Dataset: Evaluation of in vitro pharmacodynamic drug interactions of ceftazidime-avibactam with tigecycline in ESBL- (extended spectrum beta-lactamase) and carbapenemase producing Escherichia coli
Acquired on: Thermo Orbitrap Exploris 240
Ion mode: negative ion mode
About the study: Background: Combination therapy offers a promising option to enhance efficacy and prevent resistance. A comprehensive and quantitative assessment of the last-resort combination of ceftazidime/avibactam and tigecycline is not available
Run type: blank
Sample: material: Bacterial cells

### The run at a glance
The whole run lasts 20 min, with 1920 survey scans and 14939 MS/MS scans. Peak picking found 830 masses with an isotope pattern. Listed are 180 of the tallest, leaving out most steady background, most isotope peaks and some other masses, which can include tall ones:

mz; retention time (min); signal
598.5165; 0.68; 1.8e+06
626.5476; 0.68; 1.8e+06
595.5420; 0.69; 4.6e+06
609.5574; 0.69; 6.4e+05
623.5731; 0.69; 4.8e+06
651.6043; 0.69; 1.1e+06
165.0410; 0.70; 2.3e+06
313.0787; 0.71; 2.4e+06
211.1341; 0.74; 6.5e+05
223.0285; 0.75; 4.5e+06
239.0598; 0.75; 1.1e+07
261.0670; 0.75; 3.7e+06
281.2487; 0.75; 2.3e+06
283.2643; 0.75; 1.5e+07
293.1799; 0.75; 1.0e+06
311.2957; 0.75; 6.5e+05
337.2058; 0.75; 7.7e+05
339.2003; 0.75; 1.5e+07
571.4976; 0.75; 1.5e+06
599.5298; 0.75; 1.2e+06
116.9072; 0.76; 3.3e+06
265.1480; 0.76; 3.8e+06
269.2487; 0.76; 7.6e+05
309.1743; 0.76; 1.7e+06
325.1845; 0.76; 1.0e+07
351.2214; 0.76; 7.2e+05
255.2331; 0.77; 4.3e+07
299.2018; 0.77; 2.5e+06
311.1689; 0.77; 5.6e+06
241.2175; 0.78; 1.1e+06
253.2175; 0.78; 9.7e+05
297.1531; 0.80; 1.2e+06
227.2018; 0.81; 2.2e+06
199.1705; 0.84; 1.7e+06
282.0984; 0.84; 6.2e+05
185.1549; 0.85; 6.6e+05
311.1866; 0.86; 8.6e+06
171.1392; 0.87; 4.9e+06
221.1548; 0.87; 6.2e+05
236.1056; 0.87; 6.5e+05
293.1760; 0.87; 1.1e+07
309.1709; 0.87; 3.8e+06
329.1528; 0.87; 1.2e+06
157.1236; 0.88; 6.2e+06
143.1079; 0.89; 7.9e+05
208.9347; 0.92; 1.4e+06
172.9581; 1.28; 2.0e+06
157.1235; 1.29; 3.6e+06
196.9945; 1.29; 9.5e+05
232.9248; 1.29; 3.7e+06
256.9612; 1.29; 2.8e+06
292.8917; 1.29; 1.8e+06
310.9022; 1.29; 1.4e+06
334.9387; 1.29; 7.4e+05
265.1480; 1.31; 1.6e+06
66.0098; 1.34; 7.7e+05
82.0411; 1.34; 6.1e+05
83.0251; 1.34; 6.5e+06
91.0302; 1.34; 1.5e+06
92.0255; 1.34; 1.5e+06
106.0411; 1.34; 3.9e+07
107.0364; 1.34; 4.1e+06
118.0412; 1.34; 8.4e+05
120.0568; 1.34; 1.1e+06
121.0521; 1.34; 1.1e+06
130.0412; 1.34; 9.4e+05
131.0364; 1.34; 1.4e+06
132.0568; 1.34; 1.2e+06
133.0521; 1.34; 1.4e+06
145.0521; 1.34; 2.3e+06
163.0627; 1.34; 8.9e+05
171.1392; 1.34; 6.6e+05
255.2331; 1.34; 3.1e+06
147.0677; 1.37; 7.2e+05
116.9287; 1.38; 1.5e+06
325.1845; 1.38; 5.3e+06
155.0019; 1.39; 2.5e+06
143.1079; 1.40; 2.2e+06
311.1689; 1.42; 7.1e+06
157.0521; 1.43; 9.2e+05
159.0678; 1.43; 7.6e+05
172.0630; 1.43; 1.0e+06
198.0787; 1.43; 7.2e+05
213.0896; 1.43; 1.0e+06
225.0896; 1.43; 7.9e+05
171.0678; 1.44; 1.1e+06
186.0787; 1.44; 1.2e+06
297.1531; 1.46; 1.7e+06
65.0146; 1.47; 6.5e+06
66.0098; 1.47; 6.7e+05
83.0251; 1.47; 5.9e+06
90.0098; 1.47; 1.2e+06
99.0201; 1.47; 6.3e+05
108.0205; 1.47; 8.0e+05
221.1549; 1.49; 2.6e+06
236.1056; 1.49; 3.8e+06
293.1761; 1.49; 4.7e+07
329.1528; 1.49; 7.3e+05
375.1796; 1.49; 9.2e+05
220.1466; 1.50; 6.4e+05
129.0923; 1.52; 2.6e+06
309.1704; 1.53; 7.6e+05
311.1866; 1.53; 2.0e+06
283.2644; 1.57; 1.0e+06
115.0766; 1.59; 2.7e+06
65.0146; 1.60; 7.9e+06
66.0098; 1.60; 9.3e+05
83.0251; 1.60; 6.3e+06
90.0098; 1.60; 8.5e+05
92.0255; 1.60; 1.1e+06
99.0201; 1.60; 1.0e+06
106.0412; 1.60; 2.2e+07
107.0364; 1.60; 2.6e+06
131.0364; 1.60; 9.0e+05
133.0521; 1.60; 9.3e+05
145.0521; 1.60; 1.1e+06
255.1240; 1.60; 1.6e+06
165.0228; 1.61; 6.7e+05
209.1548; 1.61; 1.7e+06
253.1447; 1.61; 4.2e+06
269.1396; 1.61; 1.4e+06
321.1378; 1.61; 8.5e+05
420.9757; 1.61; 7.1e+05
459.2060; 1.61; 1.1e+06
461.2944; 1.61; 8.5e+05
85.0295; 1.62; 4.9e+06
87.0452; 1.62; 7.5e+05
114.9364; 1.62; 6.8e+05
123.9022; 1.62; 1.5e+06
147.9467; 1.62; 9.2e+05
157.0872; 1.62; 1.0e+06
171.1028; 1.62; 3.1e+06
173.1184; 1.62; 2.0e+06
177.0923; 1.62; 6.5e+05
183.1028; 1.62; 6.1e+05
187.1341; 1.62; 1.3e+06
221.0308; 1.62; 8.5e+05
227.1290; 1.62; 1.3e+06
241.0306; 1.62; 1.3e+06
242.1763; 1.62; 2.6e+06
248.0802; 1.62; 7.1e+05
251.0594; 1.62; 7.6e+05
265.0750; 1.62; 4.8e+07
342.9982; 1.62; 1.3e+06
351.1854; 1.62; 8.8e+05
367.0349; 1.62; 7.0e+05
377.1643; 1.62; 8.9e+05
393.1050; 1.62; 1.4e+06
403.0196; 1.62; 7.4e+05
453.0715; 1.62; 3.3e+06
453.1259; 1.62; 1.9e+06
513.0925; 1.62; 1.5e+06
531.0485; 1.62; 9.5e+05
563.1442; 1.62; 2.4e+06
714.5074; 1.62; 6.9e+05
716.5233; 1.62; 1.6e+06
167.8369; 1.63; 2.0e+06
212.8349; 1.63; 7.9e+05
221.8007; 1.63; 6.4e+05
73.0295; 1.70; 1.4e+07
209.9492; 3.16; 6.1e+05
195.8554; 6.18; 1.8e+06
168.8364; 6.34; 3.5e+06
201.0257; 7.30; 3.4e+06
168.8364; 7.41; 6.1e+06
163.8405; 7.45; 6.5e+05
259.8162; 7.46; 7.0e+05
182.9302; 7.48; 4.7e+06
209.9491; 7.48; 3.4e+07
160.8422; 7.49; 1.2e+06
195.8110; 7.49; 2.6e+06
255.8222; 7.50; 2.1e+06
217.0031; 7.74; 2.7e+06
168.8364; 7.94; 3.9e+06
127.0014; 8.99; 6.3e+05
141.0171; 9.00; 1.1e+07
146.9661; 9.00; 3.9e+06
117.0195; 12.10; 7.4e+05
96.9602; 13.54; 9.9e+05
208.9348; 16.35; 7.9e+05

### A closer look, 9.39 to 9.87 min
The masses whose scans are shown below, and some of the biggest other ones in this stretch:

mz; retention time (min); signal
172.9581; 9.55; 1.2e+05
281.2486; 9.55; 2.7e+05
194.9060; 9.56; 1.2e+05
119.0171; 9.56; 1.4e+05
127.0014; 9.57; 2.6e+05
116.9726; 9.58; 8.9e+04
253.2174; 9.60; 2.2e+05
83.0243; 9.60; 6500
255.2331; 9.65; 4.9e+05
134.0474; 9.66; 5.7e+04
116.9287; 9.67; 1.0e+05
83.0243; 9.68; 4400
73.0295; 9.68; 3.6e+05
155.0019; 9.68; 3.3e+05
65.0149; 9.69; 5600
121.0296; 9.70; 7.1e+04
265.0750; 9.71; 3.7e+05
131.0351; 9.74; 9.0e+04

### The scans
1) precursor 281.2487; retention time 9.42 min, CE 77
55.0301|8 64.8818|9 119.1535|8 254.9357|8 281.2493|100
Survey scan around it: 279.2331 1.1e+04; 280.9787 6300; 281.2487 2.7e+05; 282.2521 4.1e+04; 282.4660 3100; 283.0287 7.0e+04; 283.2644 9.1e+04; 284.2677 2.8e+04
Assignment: Best ion formula, uncertain: C18H33O2-.

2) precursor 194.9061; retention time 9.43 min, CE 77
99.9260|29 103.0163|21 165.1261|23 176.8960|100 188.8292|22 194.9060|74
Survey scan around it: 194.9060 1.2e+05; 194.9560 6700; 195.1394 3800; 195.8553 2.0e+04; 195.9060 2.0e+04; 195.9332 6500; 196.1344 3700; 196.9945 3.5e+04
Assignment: Reads as inorganic or metal-containing ion. Estimated probability 0.65.

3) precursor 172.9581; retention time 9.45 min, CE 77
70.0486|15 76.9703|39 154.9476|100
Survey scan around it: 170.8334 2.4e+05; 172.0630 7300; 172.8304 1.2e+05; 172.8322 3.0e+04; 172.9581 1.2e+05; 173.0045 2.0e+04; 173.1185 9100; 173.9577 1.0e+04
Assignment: Best ion formula, uncertain: C2H5O5S2-. Estimated probability 0.86. The spectrum may be mixed.
Peaks: 154.9476 = C2H3O4S2- (loss of H2O) | 76.9703 = CHO2S- (loss of CH4O3S)

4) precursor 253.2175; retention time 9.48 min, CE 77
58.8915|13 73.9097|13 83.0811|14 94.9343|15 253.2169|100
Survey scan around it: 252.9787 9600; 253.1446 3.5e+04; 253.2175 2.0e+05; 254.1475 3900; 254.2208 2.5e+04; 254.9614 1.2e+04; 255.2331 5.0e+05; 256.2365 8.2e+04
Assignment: Ion formula C16H29O2-; adduct and structure open. A better scan would help confirm this.

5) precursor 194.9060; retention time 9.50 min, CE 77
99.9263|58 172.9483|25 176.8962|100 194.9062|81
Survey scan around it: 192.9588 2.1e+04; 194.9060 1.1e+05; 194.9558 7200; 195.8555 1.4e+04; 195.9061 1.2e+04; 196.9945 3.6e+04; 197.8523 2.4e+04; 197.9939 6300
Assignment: Reads as inorganic or metal-containing ion. A better scan would help confirm this. Estimated probability 0.78.

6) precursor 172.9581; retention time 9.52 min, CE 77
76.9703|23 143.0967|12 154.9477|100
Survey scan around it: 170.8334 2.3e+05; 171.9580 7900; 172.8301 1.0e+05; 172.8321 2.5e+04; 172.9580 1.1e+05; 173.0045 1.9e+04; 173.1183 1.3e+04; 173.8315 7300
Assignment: Best ion formula, uncertain: C2H5O5S2-. A better scan would help confirm this. Estimated probability 0.84. The spectrum may be mixed.
Peaks: 154.9477 = C2H3O4S2- (loss of H2O) | 76.9703 = CHO2S- (loss of CH4O3S)

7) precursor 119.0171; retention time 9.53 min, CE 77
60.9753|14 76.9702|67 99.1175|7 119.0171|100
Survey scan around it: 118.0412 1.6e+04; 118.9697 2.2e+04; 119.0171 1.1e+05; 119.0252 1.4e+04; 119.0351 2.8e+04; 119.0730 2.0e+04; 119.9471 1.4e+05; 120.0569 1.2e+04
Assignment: C4H7O2S-; most likely C4H8O2S as [M-H]-. No structure assigned. Estimated probability 0.72.
Peaks: 119.0171 = C4H7O2S- (precursor) | 76.9702 = CHO2S- (loss of C3H6) | 60.9753 = CHOS- (loss of C3H6O)

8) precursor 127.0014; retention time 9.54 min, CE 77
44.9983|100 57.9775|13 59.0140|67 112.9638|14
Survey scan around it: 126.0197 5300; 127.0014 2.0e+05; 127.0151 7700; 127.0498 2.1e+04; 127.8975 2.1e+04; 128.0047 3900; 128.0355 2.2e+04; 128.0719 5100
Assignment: Reads as salt cluster ion (C3H4O4Na-). Estimated probability 0.97.

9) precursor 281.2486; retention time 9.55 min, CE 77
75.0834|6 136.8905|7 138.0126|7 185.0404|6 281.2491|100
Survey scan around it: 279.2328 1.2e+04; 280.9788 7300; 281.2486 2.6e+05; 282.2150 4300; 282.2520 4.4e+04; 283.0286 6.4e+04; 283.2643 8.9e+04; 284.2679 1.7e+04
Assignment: Best ion formula, uncertain: C18H33O2-.

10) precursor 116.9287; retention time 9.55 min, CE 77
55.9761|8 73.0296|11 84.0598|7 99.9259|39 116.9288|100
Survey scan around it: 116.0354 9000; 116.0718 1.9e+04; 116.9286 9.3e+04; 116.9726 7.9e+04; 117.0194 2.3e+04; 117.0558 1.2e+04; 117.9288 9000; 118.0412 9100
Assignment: Reads as inorganic or metal-containing ion. Estimated probability 0.65. The spectrum may be mixed.

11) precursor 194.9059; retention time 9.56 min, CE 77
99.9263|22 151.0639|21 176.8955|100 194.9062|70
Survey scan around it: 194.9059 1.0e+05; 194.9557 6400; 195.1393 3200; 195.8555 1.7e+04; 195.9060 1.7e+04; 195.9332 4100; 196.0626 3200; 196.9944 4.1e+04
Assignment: Reads as inorganic or metal-containing ion. A better scan would help confirm this. Estimated probability 0.78.

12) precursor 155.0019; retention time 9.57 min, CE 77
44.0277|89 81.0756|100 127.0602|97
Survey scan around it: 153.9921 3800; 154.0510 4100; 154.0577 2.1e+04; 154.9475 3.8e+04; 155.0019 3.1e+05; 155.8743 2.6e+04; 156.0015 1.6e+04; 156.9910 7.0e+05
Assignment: Best ion formula, uncertain: C3H7O5S-. A better scan would help confirm this.

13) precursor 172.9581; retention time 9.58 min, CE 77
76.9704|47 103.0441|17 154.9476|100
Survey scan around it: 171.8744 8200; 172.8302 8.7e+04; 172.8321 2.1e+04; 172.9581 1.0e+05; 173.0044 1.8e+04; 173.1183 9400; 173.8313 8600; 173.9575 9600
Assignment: Best ion formula, uncertain: C2H5O5S2-. Estimated probability 0.71. The spectrum may be mixed.
Peaks: 154.9476 = C2H3O4S2- (loss of H2O) | 76.9704 = CHO2S- (loss of CH4O3S)

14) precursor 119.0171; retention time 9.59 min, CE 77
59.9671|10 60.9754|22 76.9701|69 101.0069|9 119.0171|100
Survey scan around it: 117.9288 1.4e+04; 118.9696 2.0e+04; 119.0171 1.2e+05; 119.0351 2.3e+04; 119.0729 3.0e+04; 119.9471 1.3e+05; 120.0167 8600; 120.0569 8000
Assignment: Best ion formula, uncertain: C4H7O2S-. Estimated probability 0.51. Likely class: Sulfonyls.
Peaks: 119.0171 = C4H7O2S- (precursor) | 101.0069 = C4H5OS- (loss of H2O) | 76.9701 = CHO2S- (loss of C3H6) | 60.9754 = CHOS- (loss of C3H6O)

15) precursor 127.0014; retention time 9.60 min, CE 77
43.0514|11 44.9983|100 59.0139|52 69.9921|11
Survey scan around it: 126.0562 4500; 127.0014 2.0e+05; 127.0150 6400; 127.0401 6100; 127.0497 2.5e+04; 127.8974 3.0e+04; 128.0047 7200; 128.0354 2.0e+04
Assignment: Reads as salt cluster ion (C3H4O4Na-). Estimated probability 0.97.

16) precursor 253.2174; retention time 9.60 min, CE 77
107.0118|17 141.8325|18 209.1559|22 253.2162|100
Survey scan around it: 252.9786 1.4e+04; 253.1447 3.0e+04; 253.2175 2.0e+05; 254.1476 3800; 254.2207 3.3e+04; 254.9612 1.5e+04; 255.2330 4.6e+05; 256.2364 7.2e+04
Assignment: Ion formula C16H29O2-; adduct and structure open. A better scan would help confirm this.

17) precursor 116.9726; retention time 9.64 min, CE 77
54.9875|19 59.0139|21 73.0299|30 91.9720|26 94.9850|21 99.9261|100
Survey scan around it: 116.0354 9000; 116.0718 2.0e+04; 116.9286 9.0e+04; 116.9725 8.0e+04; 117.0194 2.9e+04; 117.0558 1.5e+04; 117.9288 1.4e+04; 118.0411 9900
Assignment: Unknown. The spectrum may be mixed.

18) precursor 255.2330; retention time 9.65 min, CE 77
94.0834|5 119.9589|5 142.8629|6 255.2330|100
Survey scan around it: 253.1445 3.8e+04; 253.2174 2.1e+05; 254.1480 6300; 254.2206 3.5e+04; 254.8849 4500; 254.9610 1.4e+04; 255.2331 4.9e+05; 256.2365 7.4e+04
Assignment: Ion formula C16H31O2-; adduct and structure open. A better scan would help confirm this.

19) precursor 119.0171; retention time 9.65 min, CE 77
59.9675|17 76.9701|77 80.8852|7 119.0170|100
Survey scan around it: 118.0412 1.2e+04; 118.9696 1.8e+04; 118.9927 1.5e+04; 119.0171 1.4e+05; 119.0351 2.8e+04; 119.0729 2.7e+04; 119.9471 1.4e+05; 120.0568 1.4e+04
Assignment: Best ion formula, uncertain: C4H7O2S-. Estimated probability 0.65.
Peaks: 119.0170 = C4H7O2S- (precursor) | 76.9701 = CHO2S- (loss of C3H6)
Candidates for C4H8O2S [M-H]-, with the chance of each: 3-(Methylthio)propionic acid, CSCCC(=O)O: 0.25 | none of these: 0.75

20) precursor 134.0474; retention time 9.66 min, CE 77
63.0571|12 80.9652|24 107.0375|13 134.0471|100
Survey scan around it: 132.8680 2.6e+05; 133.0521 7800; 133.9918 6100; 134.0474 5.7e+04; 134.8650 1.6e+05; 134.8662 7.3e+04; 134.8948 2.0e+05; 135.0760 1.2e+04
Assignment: Ion formula C5H4N5-; adduct and structure open. A better scan would help confirm this.

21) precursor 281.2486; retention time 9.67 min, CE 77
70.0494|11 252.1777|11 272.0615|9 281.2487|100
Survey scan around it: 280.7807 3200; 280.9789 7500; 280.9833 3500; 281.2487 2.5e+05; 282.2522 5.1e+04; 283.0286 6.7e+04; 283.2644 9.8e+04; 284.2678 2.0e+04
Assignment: Best ion formula, uncertain: C18H33O2-.

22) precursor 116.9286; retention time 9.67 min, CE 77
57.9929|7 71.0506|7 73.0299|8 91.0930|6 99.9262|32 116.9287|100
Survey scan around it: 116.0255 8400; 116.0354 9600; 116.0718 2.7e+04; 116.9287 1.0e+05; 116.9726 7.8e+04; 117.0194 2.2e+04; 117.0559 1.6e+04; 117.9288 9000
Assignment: Unassigned. The spectrum may be mixed.

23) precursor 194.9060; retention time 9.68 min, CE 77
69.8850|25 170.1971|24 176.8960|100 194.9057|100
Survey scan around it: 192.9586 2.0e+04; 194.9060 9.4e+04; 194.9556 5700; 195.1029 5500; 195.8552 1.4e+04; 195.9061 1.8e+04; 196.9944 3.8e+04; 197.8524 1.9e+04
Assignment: Reads as inorganic or metal-containing ion. A better scan would help confirm this. Estimated probability 0.78.

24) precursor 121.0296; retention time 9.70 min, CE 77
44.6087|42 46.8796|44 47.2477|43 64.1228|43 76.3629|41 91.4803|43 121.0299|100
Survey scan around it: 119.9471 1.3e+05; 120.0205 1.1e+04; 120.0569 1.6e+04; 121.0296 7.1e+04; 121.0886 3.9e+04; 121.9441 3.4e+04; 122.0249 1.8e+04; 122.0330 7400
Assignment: Best ion formula, uncertain: C7H5O2-. A better scan would help confirm this. Much of the strong signal is not assigned to this ion.

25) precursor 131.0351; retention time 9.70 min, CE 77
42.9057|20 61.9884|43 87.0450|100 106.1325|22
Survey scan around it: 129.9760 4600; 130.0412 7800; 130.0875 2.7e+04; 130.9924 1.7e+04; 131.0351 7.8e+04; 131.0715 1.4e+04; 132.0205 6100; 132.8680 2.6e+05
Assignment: Best ion formula, uncertain: C5H7O4-. Estimated probability 0.68.
Peaks: 87.0450 = C4H7O2- (loss of CO2)

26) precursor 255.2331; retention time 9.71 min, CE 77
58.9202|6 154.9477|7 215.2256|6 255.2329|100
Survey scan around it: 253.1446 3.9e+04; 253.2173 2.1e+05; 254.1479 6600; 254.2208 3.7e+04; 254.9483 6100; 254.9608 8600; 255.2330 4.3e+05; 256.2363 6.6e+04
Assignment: Ion formula C16H31O2-; adduct and structure open. A better scan would help confirm this.

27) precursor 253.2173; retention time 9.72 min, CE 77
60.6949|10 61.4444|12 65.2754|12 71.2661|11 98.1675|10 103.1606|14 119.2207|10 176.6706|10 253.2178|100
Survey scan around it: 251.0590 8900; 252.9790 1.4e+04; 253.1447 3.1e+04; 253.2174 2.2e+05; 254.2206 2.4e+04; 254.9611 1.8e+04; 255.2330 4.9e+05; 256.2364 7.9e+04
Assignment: Best ion formula, uncertain: C16H29O2-. A better scan would help confirm this.

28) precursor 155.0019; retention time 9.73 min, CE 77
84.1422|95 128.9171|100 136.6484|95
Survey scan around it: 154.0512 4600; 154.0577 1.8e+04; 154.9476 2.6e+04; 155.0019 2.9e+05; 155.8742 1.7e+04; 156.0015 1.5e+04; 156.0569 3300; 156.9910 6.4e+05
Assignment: Best ion formula, uncertain: C3H7O5S-. A better scan would help confirm this. Much of the strong signal is not assigned to this ion.

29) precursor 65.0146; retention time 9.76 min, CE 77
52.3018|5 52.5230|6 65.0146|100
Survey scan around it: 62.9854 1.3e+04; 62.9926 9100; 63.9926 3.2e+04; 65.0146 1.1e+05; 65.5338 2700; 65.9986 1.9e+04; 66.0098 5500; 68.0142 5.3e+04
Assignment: Best ion formula, uncertain: C3HN2-. A better scan would help confirm this.

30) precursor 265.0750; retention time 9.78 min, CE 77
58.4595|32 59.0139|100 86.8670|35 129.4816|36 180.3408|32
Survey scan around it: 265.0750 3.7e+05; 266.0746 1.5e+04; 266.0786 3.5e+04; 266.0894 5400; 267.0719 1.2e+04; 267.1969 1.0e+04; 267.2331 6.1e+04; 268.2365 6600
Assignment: Best ion formula, uncertain: C10H17O6S-. A better scan would help confirm this.

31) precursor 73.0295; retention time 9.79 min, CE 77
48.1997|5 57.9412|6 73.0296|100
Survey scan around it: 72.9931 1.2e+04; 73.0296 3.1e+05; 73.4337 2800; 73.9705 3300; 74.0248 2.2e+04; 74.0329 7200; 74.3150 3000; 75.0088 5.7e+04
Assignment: Best ion formula, uncertain: C3H5O2-. A better scan would help confirm this.

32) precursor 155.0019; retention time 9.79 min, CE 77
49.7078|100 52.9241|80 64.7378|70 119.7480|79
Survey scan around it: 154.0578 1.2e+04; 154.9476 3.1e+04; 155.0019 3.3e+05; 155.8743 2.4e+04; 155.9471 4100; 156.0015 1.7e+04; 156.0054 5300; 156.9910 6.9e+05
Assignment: Best ion formula, uncertain: C3H7O5S-. A better scan would help confirm this. Much of the strong signal is not assigned to this ion.

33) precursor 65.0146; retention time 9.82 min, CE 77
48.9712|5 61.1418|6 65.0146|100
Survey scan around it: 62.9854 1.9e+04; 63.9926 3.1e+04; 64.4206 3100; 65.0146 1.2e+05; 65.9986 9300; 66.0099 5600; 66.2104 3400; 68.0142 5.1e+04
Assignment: Best ion formula, uncertain: C3HN2-. A better scan would help confirm this.

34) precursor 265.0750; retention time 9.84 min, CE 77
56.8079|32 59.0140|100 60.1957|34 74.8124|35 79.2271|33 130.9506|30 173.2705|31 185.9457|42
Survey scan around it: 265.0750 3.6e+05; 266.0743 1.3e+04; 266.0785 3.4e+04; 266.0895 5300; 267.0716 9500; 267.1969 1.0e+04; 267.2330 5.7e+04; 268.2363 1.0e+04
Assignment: Best ion formula, uncertain: C10H17O6S-. Much of the strong signal is not assigned to this ion.

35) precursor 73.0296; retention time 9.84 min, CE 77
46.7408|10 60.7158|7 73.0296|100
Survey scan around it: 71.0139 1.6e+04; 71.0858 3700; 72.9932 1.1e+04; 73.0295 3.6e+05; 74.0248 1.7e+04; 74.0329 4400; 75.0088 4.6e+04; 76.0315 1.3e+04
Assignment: Ion formula C3H5O2-; adduct and structure open. A better scan would help confirm this.

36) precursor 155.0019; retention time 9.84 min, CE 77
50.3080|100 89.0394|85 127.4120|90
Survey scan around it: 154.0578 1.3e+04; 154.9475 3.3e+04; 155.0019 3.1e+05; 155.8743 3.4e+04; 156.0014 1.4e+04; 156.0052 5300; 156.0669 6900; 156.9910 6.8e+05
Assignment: Best ion formula, uncertain: C3H7O5S-. A better scan would help confirm this. Much of the strong signal is not assigned to this ion.

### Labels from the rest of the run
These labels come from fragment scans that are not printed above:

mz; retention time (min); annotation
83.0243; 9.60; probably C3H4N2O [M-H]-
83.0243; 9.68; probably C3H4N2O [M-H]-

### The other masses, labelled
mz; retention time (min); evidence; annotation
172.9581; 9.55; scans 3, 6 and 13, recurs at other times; tentatively C2H5O5S2- (the spectrum may be mixed) (perhaps background, or a peak's tail)
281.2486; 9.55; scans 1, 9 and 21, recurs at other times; tentatively C18H33O2- (perhaps background, or a peak's tail)
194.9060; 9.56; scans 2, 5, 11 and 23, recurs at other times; probably an inorganic or metal-containing ion (perhaps background, or a peak's tail)
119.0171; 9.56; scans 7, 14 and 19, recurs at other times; probably C4H8O2S [M-H]- (perhaps background, or a peak's tail)
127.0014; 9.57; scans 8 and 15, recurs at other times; probably a salt cluster ion (perhaps background, or a peak's tail)
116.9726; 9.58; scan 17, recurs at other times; unassigned (perhaps background, or a peak's tail)
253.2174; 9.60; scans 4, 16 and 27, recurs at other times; probably C16H29O2- (perhaps background, or a peak's tail)
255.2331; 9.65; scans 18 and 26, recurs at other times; probably C16H31O2- (perhaps background, or a peak's tail)
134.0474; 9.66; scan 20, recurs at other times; probably C5H4N5- (perhaps background, or a peak's tail)
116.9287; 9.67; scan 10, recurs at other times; probably an inorganic or metal-containing ion (perhaps background, or a peak's tail)
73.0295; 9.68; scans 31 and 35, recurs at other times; tentatively C3H5O2- (perhaps background, or a peak's tail)
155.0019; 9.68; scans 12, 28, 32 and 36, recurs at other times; tentatively C3H7O5S- (perhaps background, or a peak's tail)
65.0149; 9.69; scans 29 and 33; tentatively C3HN2-
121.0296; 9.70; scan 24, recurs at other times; tentatively C7H5O2- (the spectrum may be mixed) (perhaps background, or a peak's tail)
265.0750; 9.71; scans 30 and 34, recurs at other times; tentatively C10H17O6S- (perhaps background, or a peak's tail)
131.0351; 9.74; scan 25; tentatively C5H7O4-